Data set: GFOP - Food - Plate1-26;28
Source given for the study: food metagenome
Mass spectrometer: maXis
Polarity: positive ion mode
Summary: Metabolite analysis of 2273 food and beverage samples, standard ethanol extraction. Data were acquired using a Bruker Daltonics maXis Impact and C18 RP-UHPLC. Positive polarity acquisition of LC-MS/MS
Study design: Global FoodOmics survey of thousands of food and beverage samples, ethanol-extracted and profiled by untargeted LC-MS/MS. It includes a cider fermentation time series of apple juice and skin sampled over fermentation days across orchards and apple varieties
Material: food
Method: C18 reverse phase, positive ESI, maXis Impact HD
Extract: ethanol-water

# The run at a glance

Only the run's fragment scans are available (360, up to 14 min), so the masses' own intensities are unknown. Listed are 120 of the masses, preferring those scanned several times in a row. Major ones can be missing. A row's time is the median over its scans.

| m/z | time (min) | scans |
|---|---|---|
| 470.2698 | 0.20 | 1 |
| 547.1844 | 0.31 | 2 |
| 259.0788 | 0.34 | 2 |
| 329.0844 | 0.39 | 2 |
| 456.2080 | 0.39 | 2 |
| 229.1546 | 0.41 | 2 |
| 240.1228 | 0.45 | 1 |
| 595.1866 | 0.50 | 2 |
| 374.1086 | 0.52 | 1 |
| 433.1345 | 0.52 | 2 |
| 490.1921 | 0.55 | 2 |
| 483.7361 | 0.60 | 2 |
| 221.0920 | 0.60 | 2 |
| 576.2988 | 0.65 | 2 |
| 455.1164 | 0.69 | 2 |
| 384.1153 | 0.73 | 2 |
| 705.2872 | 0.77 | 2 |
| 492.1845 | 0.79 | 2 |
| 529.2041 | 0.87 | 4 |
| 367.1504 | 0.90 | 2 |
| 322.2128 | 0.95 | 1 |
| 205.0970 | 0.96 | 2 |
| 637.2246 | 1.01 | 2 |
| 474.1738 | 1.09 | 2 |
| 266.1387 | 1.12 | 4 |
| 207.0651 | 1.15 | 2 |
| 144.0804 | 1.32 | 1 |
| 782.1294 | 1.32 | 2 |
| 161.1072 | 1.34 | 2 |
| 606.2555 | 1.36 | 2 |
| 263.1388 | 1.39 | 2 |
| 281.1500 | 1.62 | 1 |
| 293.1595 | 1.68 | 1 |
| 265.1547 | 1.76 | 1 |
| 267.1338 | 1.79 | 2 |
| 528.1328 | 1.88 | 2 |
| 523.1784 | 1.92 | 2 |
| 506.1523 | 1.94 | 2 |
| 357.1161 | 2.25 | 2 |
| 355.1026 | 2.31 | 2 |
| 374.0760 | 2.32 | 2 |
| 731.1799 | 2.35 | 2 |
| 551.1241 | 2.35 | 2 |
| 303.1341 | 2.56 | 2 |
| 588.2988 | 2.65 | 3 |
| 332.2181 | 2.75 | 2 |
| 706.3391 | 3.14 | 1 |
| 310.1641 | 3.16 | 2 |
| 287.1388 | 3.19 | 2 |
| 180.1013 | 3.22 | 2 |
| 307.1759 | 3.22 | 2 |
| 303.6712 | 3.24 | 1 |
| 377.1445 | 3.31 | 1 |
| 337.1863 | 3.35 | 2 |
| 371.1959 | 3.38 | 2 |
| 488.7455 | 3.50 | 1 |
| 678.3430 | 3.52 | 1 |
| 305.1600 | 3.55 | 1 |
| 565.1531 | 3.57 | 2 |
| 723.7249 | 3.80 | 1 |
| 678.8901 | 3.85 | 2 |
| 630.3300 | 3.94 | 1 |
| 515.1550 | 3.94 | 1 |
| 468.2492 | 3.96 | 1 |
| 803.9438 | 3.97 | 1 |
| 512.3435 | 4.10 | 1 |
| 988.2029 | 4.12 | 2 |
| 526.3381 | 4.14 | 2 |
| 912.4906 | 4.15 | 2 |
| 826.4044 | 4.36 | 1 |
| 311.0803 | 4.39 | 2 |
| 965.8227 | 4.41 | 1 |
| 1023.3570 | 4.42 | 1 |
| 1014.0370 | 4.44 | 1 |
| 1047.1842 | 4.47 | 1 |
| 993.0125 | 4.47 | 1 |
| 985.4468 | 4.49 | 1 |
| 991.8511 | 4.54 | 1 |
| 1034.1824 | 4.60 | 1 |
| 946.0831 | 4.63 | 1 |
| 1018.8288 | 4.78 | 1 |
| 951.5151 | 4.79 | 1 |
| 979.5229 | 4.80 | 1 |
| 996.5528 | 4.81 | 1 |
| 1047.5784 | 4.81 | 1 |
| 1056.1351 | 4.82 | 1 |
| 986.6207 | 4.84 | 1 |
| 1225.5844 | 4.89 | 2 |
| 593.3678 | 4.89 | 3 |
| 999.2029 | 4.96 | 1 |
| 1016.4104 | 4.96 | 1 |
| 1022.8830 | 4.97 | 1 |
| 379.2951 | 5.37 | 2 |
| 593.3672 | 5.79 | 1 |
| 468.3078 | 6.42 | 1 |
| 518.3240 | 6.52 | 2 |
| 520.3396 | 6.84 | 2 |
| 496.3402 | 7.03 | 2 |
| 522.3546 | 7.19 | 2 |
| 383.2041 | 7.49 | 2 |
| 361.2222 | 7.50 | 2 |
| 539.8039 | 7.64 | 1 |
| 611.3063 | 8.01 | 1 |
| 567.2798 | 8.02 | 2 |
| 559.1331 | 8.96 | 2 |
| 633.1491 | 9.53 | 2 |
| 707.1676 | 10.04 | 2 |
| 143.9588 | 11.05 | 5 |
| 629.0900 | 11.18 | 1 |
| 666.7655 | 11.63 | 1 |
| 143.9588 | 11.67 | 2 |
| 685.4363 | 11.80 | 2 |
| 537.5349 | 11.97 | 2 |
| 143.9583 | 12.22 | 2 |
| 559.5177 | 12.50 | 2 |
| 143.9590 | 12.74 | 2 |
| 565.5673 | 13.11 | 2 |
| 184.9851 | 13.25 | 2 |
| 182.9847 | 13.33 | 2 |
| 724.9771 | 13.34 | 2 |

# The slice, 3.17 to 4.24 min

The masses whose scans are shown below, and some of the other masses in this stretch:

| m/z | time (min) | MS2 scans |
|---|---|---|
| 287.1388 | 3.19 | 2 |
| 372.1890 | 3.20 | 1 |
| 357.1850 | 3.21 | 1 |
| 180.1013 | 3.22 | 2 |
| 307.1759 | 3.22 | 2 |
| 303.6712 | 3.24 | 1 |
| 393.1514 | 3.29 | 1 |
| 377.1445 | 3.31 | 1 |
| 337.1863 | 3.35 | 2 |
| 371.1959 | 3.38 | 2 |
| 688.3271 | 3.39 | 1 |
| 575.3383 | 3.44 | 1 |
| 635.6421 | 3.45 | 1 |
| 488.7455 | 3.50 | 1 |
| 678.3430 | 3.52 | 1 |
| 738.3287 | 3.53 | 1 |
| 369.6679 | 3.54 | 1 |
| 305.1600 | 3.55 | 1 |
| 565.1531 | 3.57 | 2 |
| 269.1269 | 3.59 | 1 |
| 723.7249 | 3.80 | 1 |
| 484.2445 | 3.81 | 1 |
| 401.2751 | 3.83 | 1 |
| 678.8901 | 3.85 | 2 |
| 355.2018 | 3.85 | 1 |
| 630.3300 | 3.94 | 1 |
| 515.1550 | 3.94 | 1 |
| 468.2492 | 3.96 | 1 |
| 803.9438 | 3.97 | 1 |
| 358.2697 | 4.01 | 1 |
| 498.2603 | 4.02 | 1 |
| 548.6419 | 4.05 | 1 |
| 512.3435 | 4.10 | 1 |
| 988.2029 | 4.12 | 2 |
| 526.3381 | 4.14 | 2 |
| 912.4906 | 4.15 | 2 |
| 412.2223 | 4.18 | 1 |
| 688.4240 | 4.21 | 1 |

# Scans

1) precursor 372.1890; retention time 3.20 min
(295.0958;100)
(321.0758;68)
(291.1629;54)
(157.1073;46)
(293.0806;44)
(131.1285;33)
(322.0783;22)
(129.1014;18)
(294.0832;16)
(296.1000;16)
Tentative composition C18H27N3NaO4+. Another ion of the same compound would help confirm this. Much of the strong signal is not assigned to this ion.

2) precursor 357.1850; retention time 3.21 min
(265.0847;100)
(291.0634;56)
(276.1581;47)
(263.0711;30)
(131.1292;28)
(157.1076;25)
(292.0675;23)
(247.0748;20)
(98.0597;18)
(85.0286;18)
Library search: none. No formula scored well. By mass alone: 157.1076 C6H13N4O+, 131.1292 C5H15N4+, 85.0286 C4H5O2+.

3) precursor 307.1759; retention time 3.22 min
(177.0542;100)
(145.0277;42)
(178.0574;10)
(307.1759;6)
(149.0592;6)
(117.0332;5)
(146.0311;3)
Ion C15H23N4O3+, likely [M+H]+ of C15H22N4O3; structure open. Class: Cinnamic acids and derivatives.
Annotated peaks:
  117.0332 C8H5O+
  145.0277 C9H5O2+
  149.0592 C9H9O2+
  177.0542 C10H9O3+
  307.1759 C15H23N4O3+ precursor

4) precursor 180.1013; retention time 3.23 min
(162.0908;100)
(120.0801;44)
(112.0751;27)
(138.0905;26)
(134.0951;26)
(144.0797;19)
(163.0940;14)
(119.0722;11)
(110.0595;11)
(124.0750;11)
Composition C10H14NO2+; not identified further. May be an in-source fragment.
Annotated peaks:
  110.0595 C6H8NO+
  112.0751 C6H10NO+
  119.0722 C8H9N+•
  124.0750 C7H10NO+
  134.0951 C9H12N+
  138.0905 C8H12NO+
  144.0797 C10H10N+
  162.0908 C10H12NO+

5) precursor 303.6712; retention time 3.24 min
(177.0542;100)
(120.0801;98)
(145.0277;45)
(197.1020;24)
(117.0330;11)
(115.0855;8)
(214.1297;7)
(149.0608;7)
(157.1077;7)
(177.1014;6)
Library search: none. No formula scored well.

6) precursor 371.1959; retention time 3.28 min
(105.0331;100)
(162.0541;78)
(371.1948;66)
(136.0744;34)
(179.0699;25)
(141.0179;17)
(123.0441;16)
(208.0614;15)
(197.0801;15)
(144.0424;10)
Tentative composition C21H27N2O4+.
Annotated peaks:
  105.0331 C7H5O+
  123.0441 C7H7O2+
  136.0744 C8H10NO+
  141.0179 C6H5O4+
  162.0541 C9H8NO2+
  179.0699 C10H11O3+
  197.0801 C10H13O4+
  208.0614 C13H8N2O+•
  371.1948 C21H27N2O4+ precursor

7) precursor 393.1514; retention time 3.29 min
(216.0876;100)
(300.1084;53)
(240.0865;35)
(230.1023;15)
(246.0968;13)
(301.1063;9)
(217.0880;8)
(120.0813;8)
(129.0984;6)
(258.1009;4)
[M+H]+ of C16H20N6O6; best candidate, uncertain: COC(=O)NC(C(=O)OC)C(O)Cc1c(C)nc2n(C)c3nc[nH]c3c(=O)n12. Class: Carboxylic acids and derivatives.
Annotated peaks:
  216.0876 C10H10N5O+
  300.1084 C14H14N5O3+
Structure candidates for C16H20N6O6 [M+H]+, most likely first:
  COC(=O)NC(C(=O)OC)C(O)Cc1c(C)nc2n(C)c3nc[nH]c3c(=O)n12, p=0.64
  COC(=O)NC(CC(O)c1c(C)nc2n(C)c3nc[nH]c3c(=O)n12)C(=O)OC (in silico), p=0.03
  something else, p=0.33

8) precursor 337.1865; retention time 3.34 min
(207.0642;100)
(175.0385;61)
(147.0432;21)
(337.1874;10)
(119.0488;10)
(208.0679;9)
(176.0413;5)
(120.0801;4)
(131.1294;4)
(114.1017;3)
[M+H]+ of C16H24N4O4; best candidate, uncertain: Sinapoylagmatine, COc1cc(C=CC(=O)NCCCCN=C(N)N)cc(OC)c1O. Class: Cinnamic acids and derivatives.
Annotated peaks:
  119.0488 C8H7O+
  147.0432 C9H7O2+
  175.0385 C10H7O3+
  207.0642 C11H11O4+
  337.1874 C16H25N4O4+ precursor
Structure candidates for C16H24N4O4 [M+H]+, most likely first:
  Sinapoylagmatine, COc1cc(C=CC(=O)NCCCCN=C(N)N)cc(OC)c1O, p=0.55
  something else, p=0.45

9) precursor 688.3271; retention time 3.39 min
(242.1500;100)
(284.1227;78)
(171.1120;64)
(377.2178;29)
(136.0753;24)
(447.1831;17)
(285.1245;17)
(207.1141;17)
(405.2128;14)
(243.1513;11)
Tentative composition C30H47N7NaO10+. Another ion of the same compound would help confirm this.
Annotated peaks:
  136.0753 C8H10NO+
  171.1120 C8H15N2O2+

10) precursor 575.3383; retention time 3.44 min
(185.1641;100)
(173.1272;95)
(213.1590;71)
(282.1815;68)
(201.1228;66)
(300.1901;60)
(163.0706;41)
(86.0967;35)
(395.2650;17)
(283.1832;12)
Ion C25H47N6O9+, likely [M+H]+ of C25H46N6O9; structure open. Class: Polypeptides.
Annotated peaks:
  86.0967 C5H12N+
  163.0706 C5H11N2O4+
  173.1272 C8H17N2O2+
  185.1641 C10H21N2O+
  201.1228 C9H17N2O3+
  213.1590 C11H21N2O2+
  282.1815 C14H24N3O3+
  300.1901 C14H26N3O4+

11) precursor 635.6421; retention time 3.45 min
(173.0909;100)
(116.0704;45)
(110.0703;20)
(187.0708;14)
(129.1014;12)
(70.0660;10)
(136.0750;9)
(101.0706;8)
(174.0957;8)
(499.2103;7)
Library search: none. No formula scored well. By mass alone: 173.0909 C7H13N2O3+, 116.0704 C5H10NO2+, 110.0703 C5H8N3+, 101.0706 C4H9N2O+. Commonly read as 110.0703 (histidine immonium), though other structures fit.

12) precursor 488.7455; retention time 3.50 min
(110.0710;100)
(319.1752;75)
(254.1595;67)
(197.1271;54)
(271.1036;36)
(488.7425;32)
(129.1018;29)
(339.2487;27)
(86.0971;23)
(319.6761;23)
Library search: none. No formula scored well. By mass alone: 86.0971 C5H12N+. Commonly read as 86.0971 (leucine or isoleucine immonium), though other structures fit.

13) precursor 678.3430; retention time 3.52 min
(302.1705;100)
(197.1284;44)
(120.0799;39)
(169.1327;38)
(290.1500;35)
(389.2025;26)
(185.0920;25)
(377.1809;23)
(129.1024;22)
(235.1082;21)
Ion C31H48N7O10+, likely [M+H]+ of C31H47N7O10; structure open. Class: Polypeptides.
Annotated peaks:
  129.1024 C6H13N2O+
  169.1327 C9H17N2O+
  185.0920 C8H13N2O3+
  197.1284 C10H17N2O2+
  235.1082 C12H15N2O3+
  290.1500 C15H20N3O3+
  389.2025 C16H29N4O7+

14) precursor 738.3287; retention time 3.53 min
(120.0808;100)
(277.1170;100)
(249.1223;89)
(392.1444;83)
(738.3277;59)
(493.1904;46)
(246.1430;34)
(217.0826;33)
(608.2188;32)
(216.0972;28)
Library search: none. Ranked ion formulas (unconfirmed): C31H52N3O17+, score 0.46.

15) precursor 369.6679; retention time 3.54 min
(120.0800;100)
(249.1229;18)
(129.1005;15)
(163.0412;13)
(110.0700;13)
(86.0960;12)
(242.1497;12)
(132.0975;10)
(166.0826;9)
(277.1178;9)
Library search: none. No formula scored well. By mass alone: 86.0960 C5H12N+.

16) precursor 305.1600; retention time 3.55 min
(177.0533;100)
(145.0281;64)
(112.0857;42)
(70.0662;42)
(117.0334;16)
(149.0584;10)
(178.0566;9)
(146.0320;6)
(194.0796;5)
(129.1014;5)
Ion C15H21N4O3+, likely [M+H]+ of C15H20N4O3; structure open. Class: Cinnamic acids and derivatives.
Annotated peaks:
  112.0857 C5H10N3+
  117.0334 C8H5O+
  129.1014 C6H13N2O+
  145.0281 C9H5O2+
  177.0533 C10H9O3+
Structure candidates for C15H20N4O3 [M+H]+, most likely first:
  COc1cc(C=CC(=O)NC2CCCN2C(=N)N)ccc1O (in silico), p=0.17
  COc1ccc(C=CC(=O)NC2CCCN2C(=N)N)cc1O, p=0.06
  something else, p=0.77

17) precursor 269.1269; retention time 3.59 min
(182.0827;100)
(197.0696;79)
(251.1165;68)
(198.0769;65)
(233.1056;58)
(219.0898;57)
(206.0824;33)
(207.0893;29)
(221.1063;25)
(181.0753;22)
Tentatively 5-(9H-pyrido[3,4-b]indol-1-yl)pent-2-ene-1,5-diol, OCC=CCC(O)c1nccc2c1[nH]c1ccccc12 or a related isomer (C16H16N2O2, [M+H]+). Class: Harmala alkaloids.
Annotated peaks:
  181.0753 C12H9N2+
  182.0827 C12H10N2+•
  197.0696 C12H9N2O+
  206.0824 C14H10N2+•
  221.1063 C15H13N2+
  233.1056 C16H13N2+
  251.1165 C16H15N2O+
Structure candidates for C16H16N2O2 [M+H]+, most likely first:
  5-(9H-pyrido[3,4-b]indol-1-yl)pent-2-ene-1,5-diol, OCC=CCC(O)c1nccc2c1[nH]c1ccccc12, p=0.40
  [(2R,5S)-5-(9H-pyrido[3,4-b]indol-1-yl)oxolan-2-yl]methanol, OCC1CCC(c2nccc3c2[nH]c2ccccc23)O1, p=0.08
  C=C(CO)CC(O)c1nccc2c1[nH]c1ccccc12 (in silico), p=0.04
  something else, p=0.48

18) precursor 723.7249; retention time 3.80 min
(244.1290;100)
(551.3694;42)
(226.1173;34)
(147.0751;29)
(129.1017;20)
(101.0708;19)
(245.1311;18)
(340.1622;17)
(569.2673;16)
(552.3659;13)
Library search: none. No formula scored well. By mass alone: 101.0708 C4H9N2O+.

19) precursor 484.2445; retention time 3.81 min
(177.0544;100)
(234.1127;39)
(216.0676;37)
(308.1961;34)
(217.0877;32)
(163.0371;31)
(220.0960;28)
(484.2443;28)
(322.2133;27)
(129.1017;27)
Ion C26H34N3O6+, likely [M+H]+ of C26H33N3O6; structure open.
Annotated peaks:
  129.1017 C6H13N2O+
  163.0371 C7H5N3O2+•
  177.0544 C10H9O3+
  216.0676 C15H8N2+•
  217.0877 C16H11N+•
  220.0960 C12H14NO3+
  234.1127 C13H16NO3+
  308.1961 C16H26N3O3+
  484.2443 C26H34N3O6+ precursor
Structure candidates for C26H33N3O6 [M+H]+, most likely first:
  COc1cc(C=CC(=O)NCCCN(CCCCN)C(=O)C=Cc2ccc(O)c(O)c2)ccc1O (in silico), p=0.05
  COc1cc(C=CC(=O)N(CCCN)CCCCNC(=O)C=Cc2ccc(O)c(O)c2)ccc1O (in silico), p=0.03
  COc1cc(C=CC(=O)NCCCCN(CCCN)C(=O)C=Cc2ccc(O)c(O)c2)ccc1O (in silico), p=0.03
  COc1cc(C=CC(=O)NCCCNCCCCNC(=O)C=Cc2ccc(O)c(O)c2)ccc1O (in silico), p=0.03
  something else, p=0.86

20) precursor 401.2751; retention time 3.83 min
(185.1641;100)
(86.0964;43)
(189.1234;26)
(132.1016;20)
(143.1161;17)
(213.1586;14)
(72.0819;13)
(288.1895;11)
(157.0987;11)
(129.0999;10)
Ion C19H37N4O5+, likely [M+H]+ of C19H36N4O5; structure open. Class: Polypeptides.
Annotated peaks:
  86.0964 C5H12N+
  132.1016 C6H14NO2+
  185.1641 C10H21N2O+
  189.1234 C8H17N2O3+
  213.1586 C11H21N2O2+
  288.1895 C13H26N3O4+

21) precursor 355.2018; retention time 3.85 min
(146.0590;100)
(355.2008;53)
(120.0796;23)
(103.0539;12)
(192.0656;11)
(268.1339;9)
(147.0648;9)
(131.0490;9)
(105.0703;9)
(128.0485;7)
Composition C21H27N2O3+; not identified further.
Annotated peaks:
  103.0539 C8H7+
  105.0703 C8H9+
  128.0485 C9H6N+
  131.0490 C9H7O+
  146.0590 C9H8NO+
  192.0656 C10H10NO3+
  268.1339 C17H18NO2+
  355.2008 C21H27N2O3+ precursor

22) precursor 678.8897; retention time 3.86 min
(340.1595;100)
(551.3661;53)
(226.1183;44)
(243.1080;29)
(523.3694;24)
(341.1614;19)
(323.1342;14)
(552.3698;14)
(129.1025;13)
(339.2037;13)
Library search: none. No formula scored well. By mass alone: 129.1025 C6H13N2O+.

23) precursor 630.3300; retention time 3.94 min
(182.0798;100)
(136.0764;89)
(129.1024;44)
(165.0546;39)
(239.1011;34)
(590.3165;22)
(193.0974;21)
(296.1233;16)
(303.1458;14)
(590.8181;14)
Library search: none. No formula scored well. By mass alone: 129.1024 C6H13N2O+.

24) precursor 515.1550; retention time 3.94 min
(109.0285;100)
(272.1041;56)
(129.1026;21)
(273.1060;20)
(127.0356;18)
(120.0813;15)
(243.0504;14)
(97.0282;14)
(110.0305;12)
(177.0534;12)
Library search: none. No formula scored well. By mass alone: 129.1026 C6H13N2O+, 109.0285 C6H5O2+.

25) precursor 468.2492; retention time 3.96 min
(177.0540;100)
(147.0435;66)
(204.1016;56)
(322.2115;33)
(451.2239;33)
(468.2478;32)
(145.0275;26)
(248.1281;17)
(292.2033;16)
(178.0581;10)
Composition C26H34N3O5+; not identified further. Class: Cinnamic acids and derivatives.
Annotated peaks:
  145.0275 C9H5O2+
  147.0435 C9H7O2+
  177.0540 C10H9O3+
  204.1016 C12H14NO2+
  248.1281 C14H18NO3+
  292.2033 C18H28O3+•
  322.2115 C17H28N3O3+
  451.2239 C26H31N2O5+
  468.2478 C26H34N3O5+ precursor

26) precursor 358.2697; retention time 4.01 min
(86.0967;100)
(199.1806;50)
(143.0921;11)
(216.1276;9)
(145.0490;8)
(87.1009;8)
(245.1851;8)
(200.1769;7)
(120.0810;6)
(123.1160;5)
Ion C18H36N3O4+, likely [M+H]+ of C18H35N3O4; structure open.
Annotated peaks:
  86.0967 C5H12N+
  123.1160 C9H15+
  145.0490 C6H9O4+
  199.1806 C11H23N2O+
  245.1851 C12H25N2O3+
Structure candidates for C18H35N3O4 [M+H]+, most likely first:
  Leu-leu-leu, CC(C)CC(N)C(=O)NC(CC(C)C)C(=O)NC(CC(C)C)C(=O)O, p=0.15
  Ile-Ile-Ile, CCC(C)C(N)C(=O)NC(C(=O)NC(C(=O)O)C(C)CC)C(C)CC, p=0.04
  something else, p=0.81

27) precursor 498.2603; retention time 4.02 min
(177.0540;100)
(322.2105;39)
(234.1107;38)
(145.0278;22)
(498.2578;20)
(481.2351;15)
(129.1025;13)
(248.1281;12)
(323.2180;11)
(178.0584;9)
Composition C27H36N3O6+; not identified further. Class: Phenols.
Annotated peaks:
  129.1025 C6H13N2O+
  145.0278 C9H5O2+
  177.0540 C10H9O3+
  234.1107 C13H16NO3+
  248.1281 C14H18NO3+
  322.2105 C17H28N3O3+
  481.2351 C27H33N2O6+
  498.2578 C27H36N3O6+ precursor

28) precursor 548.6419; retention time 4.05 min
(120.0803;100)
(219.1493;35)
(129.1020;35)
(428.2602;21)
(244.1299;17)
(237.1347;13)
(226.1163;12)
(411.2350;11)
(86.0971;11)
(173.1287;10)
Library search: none. No formula scored well. By mass alone: 86.0971 C5H12N+.

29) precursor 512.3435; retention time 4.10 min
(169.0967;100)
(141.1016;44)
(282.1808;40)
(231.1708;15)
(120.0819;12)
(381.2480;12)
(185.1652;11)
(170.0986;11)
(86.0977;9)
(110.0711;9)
Ion C25H46N5O6+, likely [M+H]+ of C25H45N5O6; structure open.
Annotated peaks:
  110.0711 C5H8N3+
  141.1016 C7H13N2O+
  169.0967 C8H13N2O2+
  185.1652 C10H21N2O+
  231.1708 C11H23N2O3+
  282.1808 C14H24N3O3+
  381.2480 C19H33N4O4+

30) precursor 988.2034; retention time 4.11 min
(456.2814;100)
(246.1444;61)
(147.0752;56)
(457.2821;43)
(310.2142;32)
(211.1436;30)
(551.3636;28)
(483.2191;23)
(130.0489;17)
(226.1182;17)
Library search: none. No formula scored well. By mass alone: 147.0752 C5H11N2O3+, 130.0489 C5H8NO3+.

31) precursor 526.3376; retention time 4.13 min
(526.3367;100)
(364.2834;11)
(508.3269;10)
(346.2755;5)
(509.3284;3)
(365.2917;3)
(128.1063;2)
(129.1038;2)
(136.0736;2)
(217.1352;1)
Ion C28H48NO8+, likely [M+H]+ of C28H47NO8; structure open.
Annotated peaks:
  128.1063 C7H14NO+
  364.2834 C22H38NO3+
  365.2917 C22H39NO3+•
  508.3269 C28H46NO7+
  526.3367 C28H48NO8+ precursor

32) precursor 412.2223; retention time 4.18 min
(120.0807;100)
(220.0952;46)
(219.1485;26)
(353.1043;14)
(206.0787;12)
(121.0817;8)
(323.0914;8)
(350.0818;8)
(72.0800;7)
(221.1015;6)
Ion C23H30N3O4+, likely [M+H]+ of C23H29N3O4; structure open.
Annotated peaks:
  72.0800 C4H10N+
  219.1485 C13H19N2O+
  220.0952 C12H14NO3+
Structure candidates for C23H29N3O4 [M+H]+, most likely first:
  Phe-Val-Phe, CC(C)C(NC(=O)C(N)Cc1ccccc1)C(=O)NC(Cc1ccccc1)C(=O)O, p=0.29
  Val-Phe-Phe, CC(C)C(N)C(=O)NC(Cc1ccccc1)C(=O)NC(Cc1ccccc1)C(=O)O, p=0.13
  Phe-Phe-Val, CC(C)C(NC(=O)C(Cc1ccccc1)NC(=O)C(N)Cc1ccccc1)C(=O)O, p=0.06
  something else, p=0.52

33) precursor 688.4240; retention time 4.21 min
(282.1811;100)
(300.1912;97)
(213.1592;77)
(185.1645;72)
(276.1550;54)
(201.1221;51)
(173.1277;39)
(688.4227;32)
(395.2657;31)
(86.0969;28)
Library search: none. No formula scored well. By mass alone: 86.0969 C5H12N+. Commonly read as 86.0969 (leucine or isoleucine immonium), though other structures fit.

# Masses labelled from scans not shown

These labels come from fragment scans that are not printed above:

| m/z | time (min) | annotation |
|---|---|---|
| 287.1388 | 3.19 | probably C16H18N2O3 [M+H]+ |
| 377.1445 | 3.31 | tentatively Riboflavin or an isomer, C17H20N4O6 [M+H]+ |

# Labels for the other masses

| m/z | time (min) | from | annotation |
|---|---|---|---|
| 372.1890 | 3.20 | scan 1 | tentatively C18H27N3NaO4+ (the spectrum may be mixed) |
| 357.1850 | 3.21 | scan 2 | unlabelled |
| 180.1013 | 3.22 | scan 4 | C10H14NO2+ |
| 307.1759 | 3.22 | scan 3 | probably C15H22N4O3 [M+H]+ |
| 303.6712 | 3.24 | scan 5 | unlabelled |
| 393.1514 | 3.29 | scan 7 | tentatively COC(=O)NC(C(=O)OC)C(O)Cc1c(C)nc2n(C)c3nc[nH]c3c(=O)n12, C16H20N6O6 [M+H]+ |
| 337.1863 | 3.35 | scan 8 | tentatively Sinapoylagmatine, C16H24N4O4 [M+H]+ |
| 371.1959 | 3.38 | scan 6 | tentatively C21H27N2O4+ |
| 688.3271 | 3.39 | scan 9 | tentatively C30H47N7NaO10+ |
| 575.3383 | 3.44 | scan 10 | probably C25H46N6O9 [M+H]+ |
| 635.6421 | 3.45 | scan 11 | unlabelled |
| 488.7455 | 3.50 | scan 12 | unlabelled |
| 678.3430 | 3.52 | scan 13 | probably C31H47N7O10 [M+H]+ |
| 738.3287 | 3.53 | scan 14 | unlabelled |
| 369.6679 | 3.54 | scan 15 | unlabelled |
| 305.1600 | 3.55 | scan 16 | probably C15H20N4O3 [M+H]+ |
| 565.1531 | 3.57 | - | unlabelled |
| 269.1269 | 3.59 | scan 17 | tentatively 5-(9H-pyrido[3,4-b]indol-1-yl)pent-2-ene-1,5-diol or an isomer, C16H16N2O2 [M+H]+ |
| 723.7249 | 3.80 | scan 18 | unlabelled |
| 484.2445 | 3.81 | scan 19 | probably C26H33N3O6 [M+H]+ |
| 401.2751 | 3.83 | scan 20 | probably C19H36N4O5 [M+H]+ |
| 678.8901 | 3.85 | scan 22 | unlabelled |
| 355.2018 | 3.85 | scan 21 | C21H27N2O3+ |
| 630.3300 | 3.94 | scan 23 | unlabelled |
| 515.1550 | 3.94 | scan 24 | unlabelled |
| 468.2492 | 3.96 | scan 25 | C26H34N3O5+ |
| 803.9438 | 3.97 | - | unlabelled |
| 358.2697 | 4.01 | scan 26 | probably C18H35N3O4 [M+H]+ |
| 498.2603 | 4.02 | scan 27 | C27H36N3O6+ |
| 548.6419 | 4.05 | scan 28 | unlabelled |
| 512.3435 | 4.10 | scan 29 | probably C25H45N5O6 [M+H]+ |
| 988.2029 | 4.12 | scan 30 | unlabelled |
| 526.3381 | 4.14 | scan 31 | probably C28H47NO8 [M+H]+ |
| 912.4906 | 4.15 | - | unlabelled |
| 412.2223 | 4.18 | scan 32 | probably C23H29N3O4 [M+H]+ |
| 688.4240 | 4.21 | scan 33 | unlabelled |